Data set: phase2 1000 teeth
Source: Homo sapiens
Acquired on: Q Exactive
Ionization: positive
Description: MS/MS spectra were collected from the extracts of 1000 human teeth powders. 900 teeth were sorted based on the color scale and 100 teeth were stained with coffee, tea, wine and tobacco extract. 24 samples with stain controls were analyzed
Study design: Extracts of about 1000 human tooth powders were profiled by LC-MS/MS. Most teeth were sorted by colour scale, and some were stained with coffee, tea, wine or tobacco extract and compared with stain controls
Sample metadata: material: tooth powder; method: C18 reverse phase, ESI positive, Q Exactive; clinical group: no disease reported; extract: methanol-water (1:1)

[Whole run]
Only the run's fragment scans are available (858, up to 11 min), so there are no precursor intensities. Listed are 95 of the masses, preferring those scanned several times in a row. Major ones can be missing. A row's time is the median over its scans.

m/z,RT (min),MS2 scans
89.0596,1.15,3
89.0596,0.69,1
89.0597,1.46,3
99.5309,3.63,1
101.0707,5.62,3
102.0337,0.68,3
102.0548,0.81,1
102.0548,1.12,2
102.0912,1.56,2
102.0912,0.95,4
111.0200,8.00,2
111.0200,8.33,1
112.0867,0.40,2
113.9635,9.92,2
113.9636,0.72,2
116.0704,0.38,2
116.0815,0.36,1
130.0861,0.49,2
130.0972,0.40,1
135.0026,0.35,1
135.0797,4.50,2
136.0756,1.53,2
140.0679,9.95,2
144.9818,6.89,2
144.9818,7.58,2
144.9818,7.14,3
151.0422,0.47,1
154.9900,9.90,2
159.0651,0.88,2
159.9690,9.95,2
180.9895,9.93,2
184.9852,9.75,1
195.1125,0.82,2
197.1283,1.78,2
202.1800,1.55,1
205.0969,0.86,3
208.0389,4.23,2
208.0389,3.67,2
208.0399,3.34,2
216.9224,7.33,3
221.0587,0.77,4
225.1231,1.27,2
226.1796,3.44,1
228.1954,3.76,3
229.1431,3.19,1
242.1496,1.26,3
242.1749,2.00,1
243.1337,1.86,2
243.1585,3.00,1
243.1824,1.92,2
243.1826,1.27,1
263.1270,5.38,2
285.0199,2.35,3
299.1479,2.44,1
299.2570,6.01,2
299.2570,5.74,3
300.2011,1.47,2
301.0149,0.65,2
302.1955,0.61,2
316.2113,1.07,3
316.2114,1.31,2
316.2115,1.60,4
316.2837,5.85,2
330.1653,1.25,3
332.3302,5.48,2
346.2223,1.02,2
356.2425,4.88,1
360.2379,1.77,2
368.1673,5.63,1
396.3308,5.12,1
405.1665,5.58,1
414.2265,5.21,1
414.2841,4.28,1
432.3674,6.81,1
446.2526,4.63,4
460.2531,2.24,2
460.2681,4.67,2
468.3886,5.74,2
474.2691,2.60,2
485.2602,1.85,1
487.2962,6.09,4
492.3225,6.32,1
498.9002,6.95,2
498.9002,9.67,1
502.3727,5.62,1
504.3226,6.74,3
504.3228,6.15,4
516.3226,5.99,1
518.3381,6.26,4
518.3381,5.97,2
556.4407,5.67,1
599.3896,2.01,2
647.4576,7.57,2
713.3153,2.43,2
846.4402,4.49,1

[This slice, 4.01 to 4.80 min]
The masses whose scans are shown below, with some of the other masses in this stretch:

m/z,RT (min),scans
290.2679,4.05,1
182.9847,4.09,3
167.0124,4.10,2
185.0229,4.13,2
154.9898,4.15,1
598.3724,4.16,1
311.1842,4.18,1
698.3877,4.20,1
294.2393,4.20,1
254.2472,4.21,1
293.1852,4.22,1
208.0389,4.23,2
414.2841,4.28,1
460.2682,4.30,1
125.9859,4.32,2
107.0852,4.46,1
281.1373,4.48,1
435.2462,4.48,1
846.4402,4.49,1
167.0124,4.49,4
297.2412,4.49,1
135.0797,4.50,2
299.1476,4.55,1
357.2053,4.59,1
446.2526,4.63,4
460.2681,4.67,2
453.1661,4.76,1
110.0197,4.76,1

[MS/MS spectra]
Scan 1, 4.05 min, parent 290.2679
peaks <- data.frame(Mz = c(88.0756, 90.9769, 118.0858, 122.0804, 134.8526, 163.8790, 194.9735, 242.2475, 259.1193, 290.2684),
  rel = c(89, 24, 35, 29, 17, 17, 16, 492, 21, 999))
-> Ion C16H36NO3+, likely [M+H]+ of C16H35NO3; structure open. Estimated probability 0.79. Likely class: Organonitrogen compounds.
Assigned peaks: 88.0756 C4H10NO+; 118.0858 C5H12NO2+; 122.0804 C4H12NO3+; 242.2475 C15H32NO+ (CH4O2 lost); 290.2684 C16H36NO3+ (precursor)
Possible structures for C16H35NO3 [M+H]+ (probability): N,N-bis(2-hydroxyethyl)dodecan-1-amine oxide, CCCCCCCCCCCC[N+]([O-])(CCO)CCO, p=0.46; none of these, p=0.54

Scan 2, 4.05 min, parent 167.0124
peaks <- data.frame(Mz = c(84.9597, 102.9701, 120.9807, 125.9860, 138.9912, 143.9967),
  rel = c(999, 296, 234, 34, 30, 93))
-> Likely inorganic or metal-containing ion. Estimated probability 0.80.

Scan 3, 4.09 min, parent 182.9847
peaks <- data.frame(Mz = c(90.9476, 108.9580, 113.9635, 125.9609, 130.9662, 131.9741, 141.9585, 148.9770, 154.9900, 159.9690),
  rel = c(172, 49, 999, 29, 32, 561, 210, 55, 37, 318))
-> Likely inorganic or metal-containing ion. Estimated probability 0.80.

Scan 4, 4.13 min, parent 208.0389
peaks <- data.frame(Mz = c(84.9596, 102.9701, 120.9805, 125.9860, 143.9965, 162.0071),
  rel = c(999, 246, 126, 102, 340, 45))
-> Likely calcium adduct ion: CaC7H10N3O2+. Estimated probability 0.80.

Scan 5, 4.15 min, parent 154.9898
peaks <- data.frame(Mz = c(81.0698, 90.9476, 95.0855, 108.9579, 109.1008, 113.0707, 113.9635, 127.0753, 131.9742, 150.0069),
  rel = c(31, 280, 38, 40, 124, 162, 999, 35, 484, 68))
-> Likely inorganic or metal-containing ion. Estimated probability 0.80.

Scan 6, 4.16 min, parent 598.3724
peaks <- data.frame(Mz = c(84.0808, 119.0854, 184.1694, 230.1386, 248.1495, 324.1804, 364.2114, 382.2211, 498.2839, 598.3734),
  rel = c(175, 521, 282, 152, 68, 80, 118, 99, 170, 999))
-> By mass alone: 119.0854 C9H11+, 84.0808 C5H10N+. Possible markers: 84.0808 (lysine or pipecolate immonium). Formula candidates: C35H52NO7+ 0.28. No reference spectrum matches.

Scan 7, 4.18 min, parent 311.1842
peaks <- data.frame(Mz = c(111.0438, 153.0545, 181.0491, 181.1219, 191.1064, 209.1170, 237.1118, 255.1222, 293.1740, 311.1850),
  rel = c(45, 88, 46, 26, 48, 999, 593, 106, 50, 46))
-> Ion C17H27O5+, likely [M+H]+ of C17H26O5; structure open. Estimated probability 0.83.
Assigned peaks: 111.0438 C6H7O2+; 153.0545 C8H9O3+; 181.0491 C9H9O4+; 191.1064 C12H15O2+; 209.1170 C12H17O3+; 237.1118 C13H17O4+ (C4H10O lost); 255.1222 C13H19O5+ (C4H8 lost); 293.1740 C17H25O4+ (H2O lost); 311.1850 C17H27O5+ (precursor)

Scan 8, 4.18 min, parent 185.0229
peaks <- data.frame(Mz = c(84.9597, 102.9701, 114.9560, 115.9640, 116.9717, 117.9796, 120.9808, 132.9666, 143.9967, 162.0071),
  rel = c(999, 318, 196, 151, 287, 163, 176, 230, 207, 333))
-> Likely inorganic or metal-containing ion. Estimated probability 0.80.

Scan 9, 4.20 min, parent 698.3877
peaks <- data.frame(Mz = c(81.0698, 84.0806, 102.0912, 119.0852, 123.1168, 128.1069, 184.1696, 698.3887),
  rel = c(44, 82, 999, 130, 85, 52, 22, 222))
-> By mass alone: 123.1168 C9H15+, 119.0852 C9H11+, 84.0806 C5H10N+. Formula candidates: C39H56NO10+ 0.19. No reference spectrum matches.

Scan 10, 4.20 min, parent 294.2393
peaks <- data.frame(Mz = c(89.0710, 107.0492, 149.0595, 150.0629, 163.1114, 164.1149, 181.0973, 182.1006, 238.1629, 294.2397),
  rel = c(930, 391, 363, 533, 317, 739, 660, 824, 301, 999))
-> The ion is C16H33NNaO2+. Another ion of the same compound would help confirm this. Some main peaks are unassigned, so the spectrum may be mixed.

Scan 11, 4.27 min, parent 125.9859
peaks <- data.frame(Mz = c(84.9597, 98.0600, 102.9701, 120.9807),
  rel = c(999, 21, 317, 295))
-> Likely calcium adduct ion: CaC3H4NO2+. Estimated probability 0.65.

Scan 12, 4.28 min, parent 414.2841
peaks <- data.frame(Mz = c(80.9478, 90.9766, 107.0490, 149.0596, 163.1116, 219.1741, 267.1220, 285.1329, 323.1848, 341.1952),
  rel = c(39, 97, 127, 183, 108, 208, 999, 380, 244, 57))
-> The ion is C22H40NO6+. Some main peaks are unassigned, so the spectrum may be mixed.

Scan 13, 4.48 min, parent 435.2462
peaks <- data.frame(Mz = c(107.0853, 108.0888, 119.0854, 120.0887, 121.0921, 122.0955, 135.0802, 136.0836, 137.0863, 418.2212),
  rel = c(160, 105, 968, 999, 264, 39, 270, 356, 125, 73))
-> By mass alone: 119.0854 C9H11+, 107.0853 C8H11+. No confident formula. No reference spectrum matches.

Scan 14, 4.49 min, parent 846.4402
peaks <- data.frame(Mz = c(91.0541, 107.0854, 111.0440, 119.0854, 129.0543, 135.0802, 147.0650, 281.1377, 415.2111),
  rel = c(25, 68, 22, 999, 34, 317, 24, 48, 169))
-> [2M+NH4]+ of C24H30O6; a weak lead is Dimethyldibenzylidene sorbitol, Cc1ccc(C2OC3COC(c4ccc(C)c(C)c4)OC3C(C(O)CO)O2)cc1C or something close to it. Another ion of the same compound would help confirm this. Estimated probability 0.51.
Assigned peaks: 107.0854 C8H11+; 119.0854 C9H11+; 135.0802 C9H11O+; 281.1377 C15H21O5+; 415.2111 C24H31O6+

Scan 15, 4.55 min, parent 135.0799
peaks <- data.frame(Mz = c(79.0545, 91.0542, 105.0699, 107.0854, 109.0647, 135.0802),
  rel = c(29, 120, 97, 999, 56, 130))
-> Ion C9H11O+, likely [M+H]+ of C9H10O; structure open. Estimated probability 0.88.
Assigned peaks: 91.0542 C7H7+ (C2H4O lost); 105.0699 C8H9+ (CH2O lost); 107.0854 C8H11+ (CO lost); 109.0647 C7H9O+ (C2H2 lost); 135.0802 C9H11O+ (precursor)
Possible structures for C9H10O [M+H]+ (probability): 3,4-Dimethylbenzaldehyde, Cc1ccc(C=O)cc1C, p=0.15; 2,4-Dimethylbenzaldehyde, Cc1ccc(C=O)c(C)c1, p=0.07; 3,5-Dimethylbenzaldehyde, Cc1cc(C)cc(C=O)c1, p=0.04; none of these, p=0.74

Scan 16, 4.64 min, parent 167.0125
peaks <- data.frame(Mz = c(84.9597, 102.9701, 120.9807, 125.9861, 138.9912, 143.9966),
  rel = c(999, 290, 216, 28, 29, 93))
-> Likely inorganic or metal-containing ion. Estimated probability 0.80.

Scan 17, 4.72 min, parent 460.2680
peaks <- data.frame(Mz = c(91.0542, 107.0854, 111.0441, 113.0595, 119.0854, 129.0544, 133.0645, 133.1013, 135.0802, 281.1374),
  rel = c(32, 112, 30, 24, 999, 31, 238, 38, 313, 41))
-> Ion C26H38NO6+, likely [M+NH4]+ of C26H34O6; structure open. This scan alone may not settle the call. Estimated probability 0.76.
Assigned peaks: 107.0854 C8H11+; 119.0854 C9H11+; 133.0645 C9H9O+; 135.0802 C9H11O+; 281.1374 C15H21O5+

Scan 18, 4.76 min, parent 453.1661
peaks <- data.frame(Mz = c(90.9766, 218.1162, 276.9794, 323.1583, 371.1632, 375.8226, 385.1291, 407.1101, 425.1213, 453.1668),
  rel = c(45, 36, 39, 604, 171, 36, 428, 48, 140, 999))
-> The ion is C24H30KO6+. Another ion of the same compound would help confirm this. Some main peaks are unassigned, so the spectrum may be mixed.

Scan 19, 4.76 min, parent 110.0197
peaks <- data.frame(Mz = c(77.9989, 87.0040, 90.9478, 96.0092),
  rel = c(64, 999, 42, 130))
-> Likely inorganic or metal-containing ion. Estimated probability 0.92.

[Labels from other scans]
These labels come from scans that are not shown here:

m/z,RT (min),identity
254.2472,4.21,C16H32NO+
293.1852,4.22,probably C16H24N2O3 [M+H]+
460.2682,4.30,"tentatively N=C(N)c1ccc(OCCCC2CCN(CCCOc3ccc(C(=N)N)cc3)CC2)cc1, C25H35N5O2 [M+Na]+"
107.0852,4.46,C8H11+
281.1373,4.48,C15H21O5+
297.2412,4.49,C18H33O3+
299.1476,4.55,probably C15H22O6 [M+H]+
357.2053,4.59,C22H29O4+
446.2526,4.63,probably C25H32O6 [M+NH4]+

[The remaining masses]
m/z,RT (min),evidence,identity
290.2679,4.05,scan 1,probably C16H35NO3 [M+H]+
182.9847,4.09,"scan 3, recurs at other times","probably an inorganic or metal-containing ion (perhaps background, or a peak's tail)"
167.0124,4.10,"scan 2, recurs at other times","probably an inorganic or metal-containing ion (perhaps background, or a peak's tail)"
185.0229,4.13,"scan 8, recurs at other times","probably an inorganic or metal-containing ion (perhaps background, or a peak's tail)"
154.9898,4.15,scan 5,probably an inorganic or metal-containing ion
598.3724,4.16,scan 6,unknown
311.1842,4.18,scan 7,probably C17H26O5 [M+H]+
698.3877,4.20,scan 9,unknown
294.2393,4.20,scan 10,probably C16H33NNaO2+ (the spectrum may be mixed)
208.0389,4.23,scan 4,probably a calcium adduct ion
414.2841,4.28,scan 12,probably C22H40NO6+ (the spectrum may be mixed)
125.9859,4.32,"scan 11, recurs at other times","probably a calcium adduct ion (perhaps background, or a peak's tail)"
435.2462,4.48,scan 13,unknown
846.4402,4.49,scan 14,"tentatively Dimethyldibenzylidene sorbitol or an isomer, C24H30O6 [2M+NH4]+"
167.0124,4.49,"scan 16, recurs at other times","probably an inorganic or metal-containing ion (perhaps background, or a peak's tail)"
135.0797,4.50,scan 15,probably C9H10O [M+H]+
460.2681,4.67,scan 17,probably C26H34O6 [M+NH4]+
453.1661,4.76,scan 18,probably C24H30KO6+ (the spectrum may be mixed)
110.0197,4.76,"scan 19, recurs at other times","probably an inorganic or metal-containing ion (perhaps background, or a peak's tail)"